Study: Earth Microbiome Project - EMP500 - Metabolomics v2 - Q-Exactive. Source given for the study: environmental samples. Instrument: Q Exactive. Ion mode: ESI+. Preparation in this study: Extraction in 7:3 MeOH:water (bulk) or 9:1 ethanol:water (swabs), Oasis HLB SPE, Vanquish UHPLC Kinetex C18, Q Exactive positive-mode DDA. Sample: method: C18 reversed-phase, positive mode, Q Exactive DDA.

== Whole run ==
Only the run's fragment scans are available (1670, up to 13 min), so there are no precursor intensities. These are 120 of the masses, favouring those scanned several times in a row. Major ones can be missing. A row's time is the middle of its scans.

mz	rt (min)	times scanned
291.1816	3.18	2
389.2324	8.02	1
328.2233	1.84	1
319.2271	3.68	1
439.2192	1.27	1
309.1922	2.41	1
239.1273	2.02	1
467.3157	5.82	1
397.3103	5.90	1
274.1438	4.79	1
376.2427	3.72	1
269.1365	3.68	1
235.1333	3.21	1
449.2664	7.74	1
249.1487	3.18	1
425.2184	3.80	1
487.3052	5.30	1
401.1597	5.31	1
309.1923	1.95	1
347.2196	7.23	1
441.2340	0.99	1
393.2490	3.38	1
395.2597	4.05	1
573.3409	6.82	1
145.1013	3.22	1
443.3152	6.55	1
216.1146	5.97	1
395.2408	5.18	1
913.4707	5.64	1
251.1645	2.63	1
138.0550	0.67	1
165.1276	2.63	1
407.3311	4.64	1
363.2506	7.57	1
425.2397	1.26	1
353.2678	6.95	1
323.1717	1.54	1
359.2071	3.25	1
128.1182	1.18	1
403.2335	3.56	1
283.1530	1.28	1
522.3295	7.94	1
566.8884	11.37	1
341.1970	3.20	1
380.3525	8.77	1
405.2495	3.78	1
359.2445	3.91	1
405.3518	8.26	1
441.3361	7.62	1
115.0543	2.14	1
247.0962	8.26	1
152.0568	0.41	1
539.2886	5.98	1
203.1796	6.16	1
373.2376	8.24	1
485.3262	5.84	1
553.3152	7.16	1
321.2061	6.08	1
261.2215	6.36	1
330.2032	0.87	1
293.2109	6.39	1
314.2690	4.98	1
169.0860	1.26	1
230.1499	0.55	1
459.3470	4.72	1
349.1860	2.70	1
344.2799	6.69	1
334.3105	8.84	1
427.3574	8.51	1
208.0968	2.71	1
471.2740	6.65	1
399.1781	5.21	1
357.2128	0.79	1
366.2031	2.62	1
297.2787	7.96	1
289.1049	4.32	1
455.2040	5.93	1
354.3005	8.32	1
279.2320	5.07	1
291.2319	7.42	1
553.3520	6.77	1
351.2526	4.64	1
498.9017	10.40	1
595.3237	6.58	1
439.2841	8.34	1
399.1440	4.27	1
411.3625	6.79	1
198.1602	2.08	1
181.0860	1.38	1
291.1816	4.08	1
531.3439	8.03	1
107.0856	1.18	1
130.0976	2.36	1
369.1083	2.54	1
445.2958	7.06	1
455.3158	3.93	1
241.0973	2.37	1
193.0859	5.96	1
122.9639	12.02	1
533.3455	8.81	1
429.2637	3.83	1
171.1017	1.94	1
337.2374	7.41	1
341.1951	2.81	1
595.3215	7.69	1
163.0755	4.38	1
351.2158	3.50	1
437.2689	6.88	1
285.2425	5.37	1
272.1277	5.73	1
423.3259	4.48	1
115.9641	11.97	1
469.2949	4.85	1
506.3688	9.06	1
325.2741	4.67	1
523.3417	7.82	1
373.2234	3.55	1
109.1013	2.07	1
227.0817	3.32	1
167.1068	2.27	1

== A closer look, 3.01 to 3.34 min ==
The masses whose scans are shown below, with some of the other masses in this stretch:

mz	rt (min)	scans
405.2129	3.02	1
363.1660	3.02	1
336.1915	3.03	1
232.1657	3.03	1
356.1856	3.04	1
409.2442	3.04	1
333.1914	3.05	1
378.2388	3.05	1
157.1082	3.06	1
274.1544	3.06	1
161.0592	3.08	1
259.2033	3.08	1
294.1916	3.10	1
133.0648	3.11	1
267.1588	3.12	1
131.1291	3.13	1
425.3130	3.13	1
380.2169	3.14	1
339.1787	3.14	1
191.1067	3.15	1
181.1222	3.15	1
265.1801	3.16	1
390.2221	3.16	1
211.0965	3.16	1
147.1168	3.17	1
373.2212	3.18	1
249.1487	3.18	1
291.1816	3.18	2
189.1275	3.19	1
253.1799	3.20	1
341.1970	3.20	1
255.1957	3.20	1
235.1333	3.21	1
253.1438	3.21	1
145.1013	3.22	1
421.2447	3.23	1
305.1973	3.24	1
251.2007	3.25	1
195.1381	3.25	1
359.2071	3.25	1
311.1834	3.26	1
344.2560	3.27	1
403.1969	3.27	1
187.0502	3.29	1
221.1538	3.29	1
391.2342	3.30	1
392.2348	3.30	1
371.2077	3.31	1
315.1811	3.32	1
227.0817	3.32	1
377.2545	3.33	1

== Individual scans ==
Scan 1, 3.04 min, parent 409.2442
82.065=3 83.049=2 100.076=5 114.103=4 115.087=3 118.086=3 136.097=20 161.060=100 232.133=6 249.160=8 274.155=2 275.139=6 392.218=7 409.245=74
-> The ion is C20H33N4O5+.
Peak formulas, by exact mass: 100.076: C5H10NO+; 136.097: C5H14NO3+; 161.060: C10H9O2+; 232.133: C14H18NO2+; 249.160: C14H21N2O2+; 275.139: C15H19N2O3+; 392.218: C20H30N3O5+; 409.245: C20H33N4O5+ (precursor)

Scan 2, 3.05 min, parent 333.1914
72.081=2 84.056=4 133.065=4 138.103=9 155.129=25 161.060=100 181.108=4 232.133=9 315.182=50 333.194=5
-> Ion C17H25N4O3+, likely [M+H]+ of C17H24N4O3; structure open. This scan alone may not settle the call.
Peak formulas, by exact mass: 84.056: C3H6N3+; 138.103: C7H12N3+; 155.129: C7H15N4+; 161.060: C10H9O2+; 232.133: C14H18NO2+; 315.182: C17H23N4O2+; 333.194: C17H25N4O3+ (precursor)

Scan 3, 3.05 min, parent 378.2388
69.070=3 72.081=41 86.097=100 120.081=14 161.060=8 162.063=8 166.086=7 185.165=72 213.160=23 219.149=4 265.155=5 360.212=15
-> Ion C20H32N3O4+, likely [M+H]+ of C20H31N3O4; structure open. Class: Polypeptides.
Structure candidates for C20H31N3O4 [M+H]+, most likely first: Ile-Val-Phe, CCC(C)C(N)C(=O)NC(C(=O)NC(Cc1ccccc1)C(=O)O)C(C)C 0.44; Leu-Val-Phe, CC(C)CC(N)C(=O)NC(C(=O)NC(Cc1ccccc1)C(=O)O)C(C)C 0.04; Val-Ile-Phe, CCC(C)C(NC(=O)C(N)C(C)C)C(=O)NC(Cc1ccccc1)C(=O)O 0.03; not listed 0.49
Peak formulas, by exact mass: 72.081: C4H10N+; 86.097: C5H12N+; 120.081: C8H10N+; 161.060: C10H9O2+; 166.086: C9H12NO2+; 185.165: C10H21N2O+; 213.160: C11H21N2O2+; 265.155: C14H21N2O3+

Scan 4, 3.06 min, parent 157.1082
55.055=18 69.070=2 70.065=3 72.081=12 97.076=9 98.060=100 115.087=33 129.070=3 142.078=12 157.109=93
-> The ion is C6H13N4O+. May be an in-source fragment.
Peak formulas, by exact mass: 55.055: C4H7+; 72.081: C4H10N+; 97.076: C5H9N2+; 98.060: C5H8NO+; 115.087: C5H11N2O+; 157.109: C6H13N4O+ (precursor)

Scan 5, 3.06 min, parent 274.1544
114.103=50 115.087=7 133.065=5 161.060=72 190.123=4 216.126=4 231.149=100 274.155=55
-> Precursor loses HNCO to 231.149. Low-mass fragments fit 115.087 C5H11N2O+, 114.103 C5H12N3+. Ranked ion formulas (unconfirmed): C15H20N3O2+, score 0.26.

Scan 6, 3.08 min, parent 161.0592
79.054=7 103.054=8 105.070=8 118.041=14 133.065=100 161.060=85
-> The ion is C10H9O2+.
Peak formulas, by exact mass: 79.054: C6H7+; 103.054: C8H7+; 105.070: C8H9+; 118.041: C8H6O+•; 133.065: C9H9O+; 161.060: C10H9O2+ (precursor)

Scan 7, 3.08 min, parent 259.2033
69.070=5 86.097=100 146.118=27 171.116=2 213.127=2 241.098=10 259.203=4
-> Low-mass fragments fit 146.118 C7H16NO2+, 86.097 C5H12N+, 69.070 C5H9+.

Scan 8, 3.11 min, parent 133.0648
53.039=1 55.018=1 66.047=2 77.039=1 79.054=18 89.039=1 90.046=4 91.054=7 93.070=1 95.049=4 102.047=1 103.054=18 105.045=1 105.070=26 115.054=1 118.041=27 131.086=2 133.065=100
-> The ion is C9H9O+. May be an in-source fragment.
Peak formulas, by exact mass: 79.054: C6H7+; 89.039: C7H5+; 90.046: C7H6+•; 91.054: C7H7+; 95.049: C6H7O+; 103.054: C8H7+; 105.070: C8H9+; 115.054: C9H7+; 118.041: C8H6O+•; 133.065: C9H9O+ (precursor)

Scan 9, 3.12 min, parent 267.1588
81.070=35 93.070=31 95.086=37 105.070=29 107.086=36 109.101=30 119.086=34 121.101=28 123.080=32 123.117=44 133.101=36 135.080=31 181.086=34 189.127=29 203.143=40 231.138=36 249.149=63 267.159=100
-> The ion is C15H23O4+.
Peak formulas, by exact mass: 81.070: C6H9+; 93.070: C7H9+; 95.086: C7H11+; 105.070: C8H9+; 107.086: C8H11+; 109.101: C8H13+; 119.086: C9H11+; 123.080: C8H11O+; 135.080: C9H11O+; 181.086: C10H13O3+; 189.127: C13H17O+; 203.143: C14H19O+; 231.138: C15H19O2+; 249.149: C15H21O3+; 267.159: C15H23O4+ (precursor)

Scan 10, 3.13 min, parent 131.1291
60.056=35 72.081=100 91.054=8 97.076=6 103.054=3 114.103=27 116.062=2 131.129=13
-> C5H14N4, seen as [M+H]+; assigned to Agmatine, N=C(N)NCCCCN.
Structure candidates for C5H14N4 [M+H]+, most likely first: Agmatine, N=C(N)NCCCCN 0.95; not listed 0.05
Peak formulas, by exact mass: 72.081: C4H10N+ (*CCCCN); 114.103: C5H12N3+; 131.129: C5H15N4+ (precursor)

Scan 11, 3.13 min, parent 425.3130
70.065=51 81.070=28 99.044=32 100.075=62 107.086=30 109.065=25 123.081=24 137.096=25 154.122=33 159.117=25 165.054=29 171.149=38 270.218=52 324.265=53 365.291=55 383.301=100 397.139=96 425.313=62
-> Ion formula probably C22H41N4O4+. This scan alone may not settle the call.
Peak formulas, by exact mass: 70.065: C4H8N+; 81.070: C6H9+; 99.044: C5H7O2+; 100.075: C5H10NO+; 107.086: C8H11+; 109.065: C7H9O+; 123.081: C8H11O+; 137.096: C9H13O+; 154.122: C9H16NO+; 159.117: C12H15+; 165.054: C9H9O3+; 171.149: C9H19N2O+; 270.218: C14H28N3O2+; 324.265: C18H34N3O2+; 365.291: C20H37N4O2+; 383.301: C20H39N4O3+; 425.313: C22H41N4O4+ (precursor)

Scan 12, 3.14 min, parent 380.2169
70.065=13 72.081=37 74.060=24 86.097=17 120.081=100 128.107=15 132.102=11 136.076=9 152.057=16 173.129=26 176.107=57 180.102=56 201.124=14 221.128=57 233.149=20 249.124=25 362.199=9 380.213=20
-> Ion C19H30N3O5+, likely [M+H]+ of C19H29N3O5; structure open.
Peak formulas, by exact mass: 70.065: C4H8N+; 72.081: C4H10N+; 74.060: C3H8NO+; 86.097: C5H12N+; 120.081: C8H10N+; 128.107: C7H14NO+; 132.102: C6H14NO2+; 136.076: C8H10NO+; 173.129: C8H17N2O2+; 176.107: C11H14NO+; 180.102: C10H14NO2+; 201.124: C9H17N2O3+; 221.128: C12H17N2O2+; 233.149: C10H21N2O4+

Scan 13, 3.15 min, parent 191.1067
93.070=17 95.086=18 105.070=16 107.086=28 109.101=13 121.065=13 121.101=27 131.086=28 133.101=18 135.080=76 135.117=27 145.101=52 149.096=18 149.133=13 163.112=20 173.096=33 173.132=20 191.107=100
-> The ion is C12H15O2+.
Peak formulas, by exact mass: 93.070: C7H9+; 95.086: C7H11+; 105.070: C8H9+; 107.086: C8H11+; 109.101: C8H13+; 121.065: C8H9O+; 131.086: C10H11+; 135.080: C9H11O+; 145.101: C11H13+; 149.096: C10H13O+; 163.112: C11H15O+; 173.096: C12H13O+; 191.107: C12H15O2+ (precursor)

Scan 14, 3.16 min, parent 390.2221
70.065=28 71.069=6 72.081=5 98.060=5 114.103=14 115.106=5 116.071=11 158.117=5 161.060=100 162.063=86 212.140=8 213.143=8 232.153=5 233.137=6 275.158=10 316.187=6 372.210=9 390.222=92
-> Low-mass fragments fit 116.071 C5H10NO2+, 114.103 C5H12N3+, 70.065 C4H8N+.

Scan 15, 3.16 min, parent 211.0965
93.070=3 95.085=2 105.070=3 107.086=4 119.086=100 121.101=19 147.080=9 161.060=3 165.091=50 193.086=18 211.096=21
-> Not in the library, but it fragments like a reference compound (CC(C(=O)O)=C1CCC2(C)CCC(O)C(C)C2C1=O) offset by -56.0626 = -C4H8. So [M+H]+ of C11H14O4. Treat the relationship as a lead only.
Peak formulas, by exact mass: 93.070: C7H9+; 95.085: C7H11+; 105.070: C8H9+; 107.086: C8H11+; 119.086: C9H11+; 147.080: C10H11O+; 165.091: C10H13O2+; 193.086: C11H13O3+; 211.096: C11H15O4+ (precursor)

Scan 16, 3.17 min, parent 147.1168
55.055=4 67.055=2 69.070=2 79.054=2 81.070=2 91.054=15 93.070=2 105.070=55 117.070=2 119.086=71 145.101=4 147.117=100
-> The ion is C11H15+.
Peak formulas, by exact mass: 55.055: C4H7+; 91.054: C7H7+; 105.070: C8H9+; 119.086: C9H11+

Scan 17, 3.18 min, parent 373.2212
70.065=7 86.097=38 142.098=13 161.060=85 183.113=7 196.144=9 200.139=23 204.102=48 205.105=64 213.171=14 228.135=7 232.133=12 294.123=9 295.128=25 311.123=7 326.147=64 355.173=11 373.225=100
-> Low-mass fragments fit 142.098 C6H12N3O+, 86.097 C5H12N+, 70.065 C4H8N+.

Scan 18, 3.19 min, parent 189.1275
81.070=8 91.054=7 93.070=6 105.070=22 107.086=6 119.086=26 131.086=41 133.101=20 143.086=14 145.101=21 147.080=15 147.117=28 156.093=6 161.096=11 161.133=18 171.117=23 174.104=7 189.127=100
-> The ion is C13H17O+.
Peak formulas, by exact mass: 81.070: C6H9+; 91.054: C7H7+; 93.070: C7H9+; 105.070: C8H9+; 107.086: C8H11+; 119.086: C9H11+; 131.086: C10H11+; 143.086: C11H11+; 145.101: C11H13+; 147.080: C10H11O+; 156.093: C12H12+•; 161.096: C11H13O+; 161.133: C12H17+; 171.117: C13H15+; 174.104: C12H14O+•; 189.127: C13H17O+ (precursor)

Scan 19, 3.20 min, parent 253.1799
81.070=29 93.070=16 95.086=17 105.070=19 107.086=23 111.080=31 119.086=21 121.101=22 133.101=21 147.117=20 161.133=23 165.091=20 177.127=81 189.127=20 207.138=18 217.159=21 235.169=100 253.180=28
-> The ion is C15H25O3+.
Peak formulas, by exact mass: 81.070: C6H9+; 93.070: C7H9+; 95.086: C7H11+; 105.070: C8H9+; 107.086: C8H11+; 111.080: C7H11O+; 119.086: C9H11+; 161.133: C12H17+; 165.091: C10H13O2+; 177.127: C12H17O+; 189.127: C13H17O+; 207.138: C13H19O2+; 217.159: C15H21O+; 235.169: C15H23O2+; 253.180: C15H25O3+ (precursor)

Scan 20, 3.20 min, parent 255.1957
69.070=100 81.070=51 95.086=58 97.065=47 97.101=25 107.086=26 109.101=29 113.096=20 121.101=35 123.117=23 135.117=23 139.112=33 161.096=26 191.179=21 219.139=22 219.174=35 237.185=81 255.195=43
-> The ion is C15H27O3+.
Peak formulas, by exact mass: 69.070: C5H9+; 81.070: C6H9+; 95.086: C7H11+; 97.065: C6H9O+; 97.101: C7H13+; 107.086: C8H11+; 109.101: C8H13+; 113.096: C7H13O+; 139.112: C9H15O+; 191.179: C14H23+; 219.174: C15H23O+; 237.185: C15H25O2+; 255.195: C15H27O3+ (precursor)

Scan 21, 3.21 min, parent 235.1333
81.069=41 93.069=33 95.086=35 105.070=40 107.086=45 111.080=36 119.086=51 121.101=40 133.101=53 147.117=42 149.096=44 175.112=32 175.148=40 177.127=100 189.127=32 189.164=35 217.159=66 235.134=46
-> The ion is C14H19O3+.
Peak formulas, by exact mass: 81.069: C6H9+; 95.086: C7H11+; 105.070: C8H9+; 107.086: C8H11+; 111.080: C7H11O+; 119.086: C9H11+; 149.096: C10H13O+; 175.112: C12H15O+; 177.127: C12H17O+; 189.127: C13H17O+; 235.134: C14H19O3+ (precursor)

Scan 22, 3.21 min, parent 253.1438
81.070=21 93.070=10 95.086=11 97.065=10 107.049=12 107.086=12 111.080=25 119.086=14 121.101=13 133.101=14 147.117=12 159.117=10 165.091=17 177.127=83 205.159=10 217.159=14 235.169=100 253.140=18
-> The ion is C14H21O4+.
Peak formulas, by exact mass: 81.070: C6H9+; 93.070: C7H9+; 95.086: C7H11+; 97.065: C6H9O+; 107.049: C7H7O+; 107.086: C8H11+; 111.080: C7H11O+; 119.086: C9H11+; 159.117: C12H15+; 165.091: C10H13O2+; 177.127: C12H17O+

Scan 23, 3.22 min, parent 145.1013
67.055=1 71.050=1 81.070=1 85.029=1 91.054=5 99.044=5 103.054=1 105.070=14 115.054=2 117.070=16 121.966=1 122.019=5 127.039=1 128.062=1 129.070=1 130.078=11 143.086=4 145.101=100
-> Ion formula probably C11H13+.
Peak formulas, by exact mass: 67.055: C5H7+; 81.070: C6H9+; 91.054: C7H7+; 103.054: C8H7+; 105.070: C8H9+; 115.054: C9H7+; 117.070: C9H9+; 129.070: C10H9+; 130.078: C10H10+•; 145.101: C11H13+ (precursor)

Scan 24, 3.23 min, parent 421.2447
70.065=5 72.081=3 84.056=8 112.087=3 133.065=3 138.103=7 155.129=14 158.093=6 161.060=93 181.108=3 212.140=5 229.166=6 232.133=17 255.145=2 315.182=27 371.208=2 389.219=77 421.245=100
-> Ion C21H33N4O5+, likely [M+H]+ of C21H32N4O5; structure open.
Peak formulas, by exact mass: 70.065: C4H8N+; 84.056: C3H6N3+; 138.103: C7H12N3+; 155.129: C7H15N4+; 158.093: C6H12N3O2+; 161.060: C10H9O2+; 212.140: C10H18N3O2+; 229.166: C10H21N4O2+; 232.133: C14H18NO2+; 315.182: C17H23N4O2+; 389.219: C20H29N4O4+; 421.245: C21H33N4O5+ (precursor)

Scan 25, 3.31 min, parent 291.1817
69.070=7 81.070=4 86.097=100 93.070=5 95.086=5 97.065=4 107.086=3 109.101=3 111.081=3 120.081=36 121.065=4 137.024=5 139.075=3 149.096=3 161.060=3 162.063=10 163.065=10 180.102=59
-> Low-mass fragments fit 120.081 C8H10N+, 95.086 C7H11+, 86.097 C5H12N+, 69.070 C5H9+. Ranked ion formulas (unconfirmed): C15H23N4O2+, score 0.42.

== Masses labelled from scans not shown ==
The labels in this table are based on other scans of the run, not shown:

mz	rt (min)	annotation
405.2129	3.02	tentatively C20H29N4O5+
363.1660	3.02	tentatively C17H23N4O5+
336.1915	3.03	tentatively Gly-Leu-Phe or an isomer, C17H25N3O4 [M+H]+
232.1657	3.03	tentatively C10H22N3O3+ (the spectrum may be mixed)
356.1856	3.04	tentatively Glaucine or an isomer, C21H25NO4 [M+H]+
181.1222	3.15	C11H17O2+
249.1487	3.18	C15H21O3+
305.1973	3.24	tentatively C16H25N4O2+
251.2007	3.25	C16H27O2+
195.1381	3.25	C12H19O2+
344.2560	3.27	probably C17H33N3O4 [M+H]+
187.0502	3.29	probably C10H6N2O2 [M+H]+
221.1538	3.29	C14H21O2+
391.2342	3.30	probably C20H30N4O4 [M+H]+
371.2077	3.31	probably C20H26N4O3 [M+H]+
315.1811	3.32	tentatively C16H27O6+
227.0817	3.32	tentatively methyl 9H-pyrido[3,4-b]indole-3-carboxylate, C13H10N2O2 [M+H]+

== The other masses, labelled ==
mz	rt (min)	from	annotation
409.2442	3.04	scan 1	C20H33N4O5+
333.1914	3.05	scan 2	probably C17H24N4O3 [M+H]+
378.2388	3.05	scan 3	probably C20H31N3O4 [M+H]+
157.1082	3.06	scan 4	C6H13N4O+
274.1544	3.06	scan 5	unknown
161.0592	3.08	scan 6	C10H9O2+
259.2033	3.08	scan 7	unknown
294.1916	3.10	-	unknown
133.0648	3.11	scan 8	C9H9O+
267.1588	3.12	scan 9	C15H23O4+
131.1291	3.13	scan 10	Agmatine, C5H14N4 [M+H]+
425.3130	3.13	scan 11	tentatively C22H41N4O4+
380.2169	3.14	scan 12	probably C19H29N3O5 [M+H]+
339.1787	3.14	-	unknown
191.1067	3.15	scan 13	C12H15O2+
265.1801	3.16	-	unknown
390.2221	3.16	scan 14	unknown
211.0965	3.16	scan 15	probably C11H14O4 [M+H]+
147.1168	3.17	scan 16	C11H15+
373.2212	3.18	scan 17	unknown
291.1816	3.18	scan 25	unknown
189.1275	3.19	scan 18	C13H17O+
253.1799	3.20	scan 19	C15H25O3+
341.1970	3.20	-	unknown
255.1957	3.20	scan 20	C15H27O3+
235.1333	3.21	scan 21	C14H19O3+
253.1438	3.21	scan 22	C14H21O4+
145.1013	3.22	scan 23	tentatively C11H13+
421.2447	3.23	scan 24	probably C21H32N4O5 [M+H]+
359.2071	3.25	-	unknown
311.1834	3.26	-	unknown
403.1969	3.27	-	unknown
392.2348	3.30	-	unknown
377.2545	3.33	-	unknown